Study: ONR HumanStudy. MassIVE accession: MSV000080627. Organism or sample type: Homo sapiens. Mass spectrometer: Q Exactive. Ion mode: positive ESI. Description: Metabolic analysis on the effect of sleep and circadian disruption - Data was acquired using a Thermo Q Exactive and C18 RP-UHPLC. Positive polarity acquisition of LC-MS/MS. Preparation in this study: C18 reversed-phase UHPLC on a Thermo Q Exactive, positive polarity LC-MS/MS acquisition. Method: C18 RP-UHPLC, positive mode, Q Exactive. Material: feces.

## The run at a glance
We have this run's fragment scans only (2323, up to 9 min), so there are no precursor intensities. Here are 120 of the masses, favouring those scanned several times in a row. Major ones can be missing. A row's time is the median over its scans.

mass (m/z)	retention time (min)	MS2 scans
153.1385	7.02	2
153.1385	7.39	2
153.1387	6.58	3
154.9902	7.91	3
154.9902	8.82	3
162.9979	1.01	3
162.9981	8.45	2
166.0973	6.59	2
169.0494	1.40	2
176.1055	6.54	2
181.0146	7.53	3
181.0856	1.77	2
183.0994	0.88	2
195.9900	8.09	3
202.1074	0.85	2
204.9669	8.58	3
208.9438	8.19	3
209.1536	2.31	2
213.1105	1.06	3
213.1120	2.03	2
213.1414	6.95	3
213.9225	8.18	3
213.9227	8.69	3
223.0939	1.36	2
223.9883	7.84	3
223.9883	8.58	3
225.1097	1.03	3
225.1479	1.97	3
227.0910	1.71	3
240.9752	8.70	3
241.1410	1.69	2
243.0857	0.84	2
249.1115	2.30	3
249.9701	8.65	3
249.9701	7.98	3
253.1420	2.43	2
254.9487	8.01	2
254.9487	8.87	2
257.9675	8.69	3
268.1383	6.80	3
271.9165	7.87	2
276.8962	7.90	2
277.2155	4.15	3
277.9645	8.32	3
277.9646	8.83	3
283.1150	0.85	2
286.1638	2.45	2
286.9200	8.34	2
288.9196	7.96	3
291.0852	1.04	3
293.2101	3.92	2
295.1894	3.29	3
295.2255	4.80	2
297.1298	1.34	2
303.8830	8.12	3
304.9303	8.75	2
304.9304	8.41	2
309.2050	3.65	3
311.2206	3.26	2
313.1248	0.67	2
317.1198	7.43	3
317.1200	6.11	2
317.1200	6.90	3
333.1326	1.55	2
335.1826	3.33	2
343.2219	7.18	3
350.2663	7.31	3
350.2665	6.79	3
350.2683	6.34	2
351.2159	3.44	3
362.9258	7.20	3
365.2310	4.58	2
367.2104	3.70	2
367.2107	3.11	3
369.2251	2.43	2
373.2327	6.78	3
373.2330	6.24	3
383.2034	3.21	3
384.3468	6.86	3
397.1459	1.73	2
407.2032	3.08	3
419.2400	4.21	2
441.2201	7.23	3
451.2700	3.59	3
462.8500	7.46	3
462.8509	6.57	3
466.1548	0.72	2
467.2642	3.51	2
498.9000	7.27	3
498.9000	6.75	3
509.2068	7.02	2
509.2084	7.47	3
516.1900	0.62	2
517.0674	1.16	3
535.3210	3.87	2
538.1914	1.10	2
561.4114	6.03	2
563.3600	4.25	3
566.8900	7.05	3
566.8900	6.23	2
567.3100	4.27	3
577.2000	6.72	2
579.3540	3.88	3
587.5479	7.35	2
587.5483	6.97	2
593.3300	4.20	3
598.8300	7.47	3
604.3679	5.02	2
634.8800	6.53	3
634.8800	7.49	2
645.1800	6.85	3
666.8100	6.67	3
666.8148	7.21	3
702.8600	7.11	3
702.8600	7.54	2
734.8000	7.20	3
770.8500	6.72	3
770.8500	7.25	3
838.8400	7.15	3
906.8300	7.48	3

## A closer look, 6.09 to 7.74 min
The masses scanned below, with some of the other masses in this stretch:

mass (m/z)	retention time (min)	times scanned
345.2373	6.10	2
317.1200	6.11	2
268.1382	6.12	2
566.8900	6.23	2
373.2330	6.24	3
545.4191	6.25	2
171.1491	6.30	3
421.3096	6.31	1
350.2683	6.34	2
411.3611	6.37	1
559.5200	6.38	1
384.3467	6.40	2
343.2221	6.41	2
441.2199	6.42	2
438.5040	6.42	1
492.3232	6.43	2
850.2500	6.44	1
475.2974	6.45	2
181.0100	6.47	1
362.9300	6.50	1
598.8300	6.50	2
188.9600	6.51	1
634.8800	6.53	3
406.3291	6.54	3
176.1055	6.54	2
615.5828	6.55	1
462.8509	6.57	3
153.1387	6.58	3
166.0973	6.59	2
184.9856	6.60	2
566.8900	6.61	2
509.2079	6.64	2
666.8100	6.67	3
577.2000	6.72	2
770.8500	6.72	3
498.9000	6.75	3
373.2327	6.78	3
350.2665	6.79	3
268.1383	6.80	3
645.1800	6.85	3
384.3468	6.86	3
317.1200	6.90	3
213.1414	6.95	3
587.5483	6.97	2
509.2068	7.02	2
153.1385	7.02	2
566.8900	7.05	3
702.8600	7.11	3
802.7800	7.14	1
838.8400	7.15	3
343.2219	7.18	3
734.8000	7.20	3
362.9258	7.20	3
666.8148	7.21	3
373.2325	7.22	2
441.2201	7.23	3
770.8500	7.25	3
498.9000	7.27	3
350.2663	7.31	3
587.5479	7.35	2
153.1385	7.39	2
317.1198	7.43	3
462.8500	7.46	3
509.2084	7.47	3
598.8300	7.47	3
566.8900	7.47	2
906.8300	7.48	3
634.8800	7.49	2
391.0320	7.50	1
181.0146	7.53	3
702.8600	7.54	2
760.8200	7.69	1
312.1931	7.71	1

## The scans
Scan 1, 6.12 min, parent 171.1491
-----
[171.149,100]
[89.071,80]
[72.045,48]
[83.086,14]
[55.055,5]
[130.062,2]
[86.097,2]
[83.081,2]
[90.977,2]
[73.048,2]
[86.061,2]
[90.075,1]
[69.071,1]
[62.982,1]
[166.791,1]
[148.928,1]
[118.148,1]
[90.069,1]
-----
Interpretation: C9H19N2O+; most likely C9H18N2O as [M+H]+. No structure assigned. Estimated probability 0.88.
Fragment ions:
55.055 C4H7+
72.045 C3H6NO+
83.086 C6H11+
89.071 C3H9N2O+
171.149 C9H19N2O+ (precursor)
Structure candidates for C9H18N2O [M+H]+, most likely first:
3-Cyclohexyl-1,1-dimethylurea, CN(C)C(=O)NC1CCCCC1: 0.27
not listed: 0.73

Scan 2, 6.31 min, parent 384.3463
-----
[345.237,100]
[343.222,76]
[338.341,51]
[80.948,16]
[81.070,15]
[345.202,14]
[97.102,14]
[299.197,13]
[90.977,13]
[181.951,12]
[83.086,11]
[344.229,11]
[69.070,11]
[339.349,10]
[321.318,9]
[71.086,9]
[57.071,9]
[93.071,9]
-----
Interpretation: Ion formula probably C23H46NO3+. Some main peaks are unassigned, so the spectrum may be mixed.

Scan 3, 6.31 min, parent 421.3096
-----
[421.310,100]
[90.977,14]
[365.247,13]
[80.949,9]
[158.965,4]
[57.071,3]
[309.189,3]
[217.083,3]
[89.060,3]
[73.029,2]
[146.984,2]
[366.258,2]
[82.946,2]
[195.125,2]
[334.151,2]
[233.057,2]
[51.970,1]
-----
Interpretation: Mass differences fit C4H8 to 365.247. Low-mass fragments fit 89.060 C4H9O2+, 73.029 C3H5O2+, 57.071 C4H9+.

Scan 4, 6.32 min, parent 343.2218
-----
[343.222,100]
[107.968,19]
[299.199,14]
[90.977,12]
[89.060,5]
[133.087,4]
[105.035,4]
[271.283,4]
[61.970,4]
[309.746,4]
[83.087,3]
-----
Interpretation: Low-mass fragments fit 89.060 C4H9O2+, 83.087 C6H11+.

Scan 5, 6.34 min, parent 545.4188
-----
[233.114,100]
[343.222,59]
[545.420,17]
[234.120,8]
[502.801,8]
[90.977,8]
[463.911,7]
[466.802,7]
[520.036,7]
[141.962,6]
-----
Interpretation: Ion formula probably C32H58NaO5+. A better scan would help confirm this. Estimated probability 0.68.
Fragment ions:
233.114 C12H18NaO3+
343.222 C20H32NaO3+
545.420 C32H58NaO5+ (precursor)

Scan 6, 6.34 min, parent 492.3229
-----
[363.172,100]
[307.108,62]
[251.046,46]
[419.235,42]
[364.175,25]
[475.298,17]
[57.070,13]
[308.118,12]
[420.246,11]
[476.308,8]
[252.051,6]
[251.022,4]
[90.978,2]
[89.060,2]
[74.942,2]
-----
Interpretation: Tentatively bis(2,4-ditert-butylphenyl) hydrogen phosphate, CC(C)(C)c1ccc(OP(=O)(O)Oc2ccc(C(C)(C)C)cc2C(C)(C)C)c(C(C)(C)C)c1 (C28H43O4P, [M+NH4]+). Estimated probability 0.64.
Fragment ions:
57.070 C4H9+
251.046 C12H12O4P+
307.108 C16H20O4P+
363.172 C20H28O4P+
419.235 C24H36O4P+
475.298 C28H44O4P+
Structure candidates for C28H43O4P [M+NH4]+, most likely first:
bis(2,4-ditert-butylphenyl) hydrogen phosphate, CC(C)(C)c1ccc(OP(=O)(O)Oc2ccc(C(C)(C)C)cc2C(C)(C)C)c(C(C)(C)C)c1: 0.64
bis(2,6-ditert-butylphenyl) hydrogen phosphate, CC(C)(C)c1cccc(C(C)(C)C)c1OP(=O)(O)Oc1c(C(C)(C)C)cccc1C(C)(C)C: 0.04
bis(3,5-ditert-butylphenyl) hydrogen phosphate, CC(C)(C)c1cc(OP(=O)(O)Oc2cc(C(C)(C)C)cc(C(C)(C)C)c2)cc(C(C)(C)C)c1: 0.03
not listed: 0.29

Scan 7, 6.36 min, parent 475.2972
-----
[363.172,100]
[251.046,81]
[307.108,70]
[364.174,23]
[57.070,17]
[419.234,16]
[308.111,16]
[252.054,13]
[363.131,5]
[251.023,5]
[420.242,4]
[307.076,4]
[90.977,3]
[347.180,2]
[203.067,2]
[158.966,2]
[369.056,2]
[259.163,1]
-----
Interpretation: Comes out with scan 6, and together they fit one molecule, C28H43O4P, as [M+NH4]+ there and [M+H]+ here. So this ion is probably C28H44O4P+.
Fragment ions:
57.070 C4H9+
251.046 C12H12O4P+
307.108 C16H20O4P+
363.172 C20H28O4P+
419.234 C24H36O4P+

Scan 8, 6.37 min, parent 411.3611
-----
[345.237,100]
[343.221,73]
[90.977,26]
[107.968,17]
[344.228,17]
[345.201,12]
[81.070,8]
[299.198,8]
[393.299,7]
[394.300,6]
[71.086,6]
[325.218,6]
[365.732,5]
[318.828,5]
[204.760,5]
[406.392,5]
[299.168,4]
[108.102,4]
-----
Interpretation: Low-mass fragments fit 81.070 C6H9+, 71.086 C5H11+.

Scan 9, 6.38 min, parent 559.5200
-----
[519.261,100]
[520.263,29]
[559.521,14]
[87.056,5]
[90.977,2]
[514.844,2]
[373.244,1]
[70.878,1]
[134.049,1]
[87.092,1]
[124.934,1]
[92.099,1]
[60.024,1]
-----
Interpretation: Ion formula probably C34H68N2NaO2+. Another ion of the same compound would help confirm this. Some main peaks are unassigned, so the spectrum may be mixed.

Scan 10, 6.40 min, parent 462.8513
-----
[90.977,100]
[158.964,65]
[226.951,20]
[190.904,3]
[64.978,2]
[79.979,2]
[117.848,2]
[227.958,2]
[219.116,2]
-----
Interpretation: Probably not a sample metabolite as such: salt cluster ion, C4H8O10Cl2Na6K+. Estimated probability 0.87.

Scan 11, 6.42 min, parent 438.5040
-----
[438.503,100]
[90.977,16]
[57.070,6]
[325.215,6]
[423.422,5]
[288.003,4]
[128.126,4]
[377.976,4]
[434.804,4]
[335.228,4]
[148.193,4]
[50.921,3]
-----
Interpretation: Ion formula probably C30H64N+. A better scan would help confirm this.

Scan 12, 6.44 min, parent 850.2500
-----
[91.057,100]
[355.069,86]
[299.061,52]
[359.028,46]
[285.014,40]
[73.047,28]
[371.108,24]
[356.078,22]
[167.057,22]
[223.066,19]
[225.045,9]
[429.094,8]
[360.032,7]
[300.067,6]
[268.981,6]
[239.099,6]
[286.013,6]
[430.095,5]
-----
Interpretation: Likely siloxane background ion. Estimated probability 0.95.

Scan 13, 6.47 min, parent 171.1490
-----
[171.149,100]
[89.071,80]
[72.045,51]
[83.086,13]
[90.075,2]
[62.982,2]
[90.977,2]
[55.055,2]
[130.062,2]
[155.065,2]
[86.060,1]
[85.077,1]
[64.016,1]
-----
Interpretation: C9H19N2O+; most likely C9H18N2O as [M+H]+. No structure assigned. Estimated probability 0.90.
Fragment ions:
72.045 C3H6NO+
83.086 C6H11+
89.071 C3H9N2O+
171.149 C9H19N2O+ (precursor)
Structure candidates for C9H18N2O [M+H]+, most likely first:
3-Cyclohexyl-1,1-dimethylurea, CN(C)C(=O)NC1CCCCC1: 0.28
not listed: 0.72

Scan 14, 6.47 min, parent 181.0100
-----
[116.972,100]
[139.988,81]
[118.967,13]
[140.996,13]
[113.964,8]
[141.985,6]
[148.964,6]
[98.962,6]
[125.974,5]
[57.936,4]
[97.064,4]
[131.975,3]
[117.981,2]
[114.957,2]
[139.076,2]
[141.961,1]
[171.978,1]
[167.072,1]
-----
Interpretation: Likely inorganic or metal-containing ion. Estimated probability 0.80.

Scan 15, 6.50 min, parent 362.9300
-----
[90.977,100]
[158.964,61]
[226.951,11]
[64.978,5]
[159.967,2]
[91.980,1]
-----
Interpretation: Likely salt cluster ion. Estimated probability 0.97.

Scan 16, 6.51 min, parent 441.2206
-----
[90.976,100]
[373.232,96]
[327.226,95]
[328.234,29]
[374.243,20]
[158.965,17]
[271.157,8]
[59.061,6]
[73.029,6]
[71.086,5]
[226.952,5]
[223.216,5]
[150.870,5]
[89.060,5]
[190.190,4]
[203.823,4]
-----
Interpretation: Low-mass fragments fit 73.029 C3H5O2+, 71.086 C5H11+, 59.061 C2H7N2+.

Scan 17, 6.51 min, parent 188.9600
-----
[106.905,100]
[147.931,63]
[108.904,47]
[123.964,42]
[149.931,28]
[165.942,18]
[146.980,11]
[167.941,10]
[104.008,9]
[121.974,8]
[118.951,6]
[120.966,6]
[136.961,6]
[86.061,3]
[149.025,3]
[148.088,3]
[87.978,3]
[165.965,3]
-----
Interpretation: Likely inorganic or metal-containing ion. Estimated probability 0.80.

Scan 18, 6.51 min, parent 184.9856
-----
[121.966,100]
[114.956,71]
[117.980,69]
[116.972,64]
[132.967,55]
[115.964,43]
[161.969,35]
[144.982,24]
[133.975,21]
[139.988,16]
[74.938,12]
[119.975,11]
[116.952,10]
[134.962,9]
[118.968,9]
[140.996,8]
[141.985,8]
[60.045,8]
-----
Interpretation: Likely inorganic or metal-containing ion. Estimated probability 0.80.

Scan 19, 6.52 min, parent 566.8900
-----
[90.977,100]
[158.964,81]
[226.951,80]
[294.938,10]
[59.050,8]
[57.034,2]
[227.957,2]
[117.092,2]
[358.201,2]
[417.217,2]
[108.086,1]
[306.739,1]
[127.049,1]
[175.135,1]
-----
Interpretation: Likely salt cluster ion. Estimated probability 0.80.

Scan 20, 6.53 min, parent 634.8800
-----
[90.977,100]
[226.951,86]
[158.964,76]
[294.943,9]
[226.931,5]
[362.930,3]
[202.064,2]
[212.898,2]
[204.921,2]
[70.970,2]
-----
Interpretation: Likely salt cluster ion. Estimated probability 0.80.

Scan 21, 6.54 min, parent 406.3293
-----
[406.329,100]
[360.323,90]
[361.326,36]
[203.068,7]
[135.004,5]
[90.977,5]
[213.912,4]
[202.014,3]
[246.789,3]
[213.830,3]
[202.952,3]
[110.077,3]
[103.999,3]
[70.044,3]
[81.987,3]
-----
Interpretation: Ion formula probably C23H45NNaO3+. Another ion of the same compound would help confirm this. Estimated probability 0.76.
Fragment ions:
360.323 C22H43NNaO+
406.329 C23H45NNaO3+ (precursor)

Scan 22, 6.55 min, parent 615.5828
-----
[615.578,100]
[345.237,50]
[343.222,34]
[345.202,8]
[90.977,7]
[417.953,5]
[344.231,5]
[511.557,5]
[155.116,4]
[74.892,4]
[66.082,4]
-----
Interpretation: Ion formula probably C38H76N2NaO2+. Another ion of the same compound would help confirm this.

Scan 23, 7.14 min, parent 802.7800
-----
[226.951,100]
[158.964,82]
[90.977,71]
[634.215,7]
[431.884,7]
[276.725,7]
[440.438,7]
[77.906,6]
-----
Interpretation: Probably not a sample metabolite as such: salt cluster ion, C9H13O20Cl2Na11K+. Estimated probability 0.70.

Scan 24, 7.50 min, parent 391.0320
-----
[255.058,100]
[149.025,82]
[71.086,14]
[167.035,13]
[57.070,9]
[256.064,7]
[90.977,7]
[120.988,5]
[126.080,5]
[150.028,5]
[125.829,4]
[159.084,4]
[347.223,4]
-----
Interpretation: Low-mass fragments fit 71.086 C5H11+, 57.070 C4H9+.

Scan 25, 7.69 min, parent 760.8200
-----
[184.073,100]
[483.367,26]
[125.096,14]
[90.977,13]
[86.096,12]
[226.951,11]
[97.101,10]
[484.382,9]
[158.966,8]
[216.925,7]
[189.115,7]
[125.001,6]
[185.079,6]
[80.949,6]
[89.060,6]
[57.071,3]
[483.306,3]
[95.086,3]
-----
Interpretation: Probably not a sample metabolite as such: salt cluster ion, C10H10O20ClNa12+. A better scan would help confirm this. Estimated probability 0.73.

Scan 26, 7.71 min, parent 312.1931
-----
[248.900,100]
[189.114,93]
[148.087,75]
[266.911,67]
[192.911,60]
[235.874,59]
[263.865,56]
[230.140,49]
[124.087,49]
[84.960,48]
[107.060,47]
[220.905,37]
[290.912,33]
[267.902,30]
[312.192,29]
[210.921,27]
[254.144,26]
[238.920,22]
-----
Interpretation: Unassigned.

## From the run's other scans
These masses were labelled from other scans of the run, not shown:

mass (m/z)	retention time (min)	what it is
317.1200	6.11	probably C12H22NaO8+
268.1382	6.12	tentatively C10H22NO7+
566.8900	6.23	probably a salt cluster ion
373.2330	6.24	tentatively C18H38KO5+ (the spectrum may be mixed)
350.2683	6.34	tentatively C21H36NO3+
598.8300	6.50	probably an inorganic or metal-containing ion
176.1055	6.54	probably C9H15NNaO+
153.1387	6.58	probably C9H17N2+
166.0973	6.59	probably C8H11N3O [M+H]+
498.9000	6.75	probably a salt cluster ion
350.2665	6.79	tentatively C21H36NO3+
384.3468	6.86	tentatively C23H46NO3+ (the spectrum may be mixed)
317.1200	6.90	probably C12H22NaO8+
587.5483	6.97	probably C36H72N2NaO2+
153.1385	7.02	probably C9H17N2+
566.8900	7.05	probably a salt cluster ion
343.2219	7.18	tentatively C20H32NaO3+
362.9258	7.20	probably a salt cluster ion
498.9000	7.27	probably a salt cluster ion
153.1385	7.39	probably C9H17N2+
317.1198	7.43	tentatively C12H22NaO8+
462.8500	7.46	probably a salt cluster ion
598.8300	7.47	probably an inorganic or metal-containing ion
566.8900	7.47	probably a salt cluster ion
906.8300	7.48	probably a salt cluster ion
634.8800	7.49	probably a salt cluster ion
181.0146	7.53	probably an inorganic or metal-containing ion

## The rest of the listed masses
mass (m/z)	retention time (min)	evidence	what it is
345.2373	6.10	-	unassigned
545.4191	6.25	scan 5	tentatively C32H58NaO5+
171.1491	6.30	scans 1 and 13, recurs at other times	probably C9H18N2O [M+H]+ (perhaps background, or a peak's tail)
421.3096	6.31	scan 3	unassigned
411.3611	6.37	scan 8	unassigned
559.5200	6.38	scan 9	tentatively C34H68N2NaO2+ (the spectrum may be mixed)
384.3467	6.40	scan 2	tentatively C23H46NO3+ (the spectrum may be mixed)
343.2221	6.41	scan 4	unassigned
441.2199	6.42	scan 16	unassigned
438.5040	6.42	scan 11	tentatively C30H64N+
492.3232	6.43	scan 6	tentatively bis(2,4-ditert-butylphenyl) hydrogen phosphate, C28H43O4P [M+NH4]+, usually a lab contaminant
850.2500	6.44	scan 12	probably a siloxane background ion
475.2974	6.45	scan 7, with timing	probably [M+H]+ of the molecule that gives 492.3232 (C28H43O4P), usually a lab contaminant
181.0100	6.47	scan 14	probably an inorganic or metal-containing ion
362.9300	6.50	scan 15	probably a salt cluster ion
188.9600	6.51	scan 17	probably an inorganic or metal-containing ion
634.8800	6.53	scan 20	probably a salt cluster ion
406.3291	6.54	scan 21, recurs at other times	tentatively C23H45NNaO3+ (perhaps background, or a peak's tail)
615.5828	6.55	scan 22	tentatively C38H76N2NaO2+
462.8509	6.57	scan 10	probably a salt cluster ion
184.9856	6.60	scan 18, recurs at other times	probably an inorganic or metal-containing ion (perhaps background, or a peak's tail)
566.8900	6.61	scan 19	probably a salt cluster ion
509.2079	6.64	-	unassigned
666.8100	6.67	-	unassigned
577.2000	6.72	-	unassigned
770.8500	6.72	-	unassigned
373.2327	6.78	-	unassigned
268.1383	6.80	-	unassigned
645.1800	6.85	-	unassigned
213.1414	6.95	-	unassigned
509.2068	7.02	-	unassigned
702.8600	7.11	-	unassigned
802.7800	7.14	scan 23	probably a salt cluster ion
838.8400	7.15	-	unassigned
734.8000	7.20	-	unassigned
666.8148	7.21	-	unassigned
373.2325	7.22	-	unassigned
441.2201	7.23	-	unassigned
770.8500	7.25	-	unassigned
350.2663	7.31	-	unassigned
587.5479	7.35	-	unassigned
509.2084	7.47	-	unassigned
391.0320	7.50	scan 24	unassigned
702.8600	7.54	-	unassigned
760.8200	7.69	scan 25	probably a salt cluster ion
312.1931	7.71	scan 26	unassigned

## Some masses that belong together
- At 6.43 min, 2 masses probably come from one molecule, tentatively bis(2,4-ditert-butylphenyl) hydrogen phosphate (C28H43O4P), usually a lab contaminant: 492.3232 [M+NH4]+ and 475.2974 [M+H]+.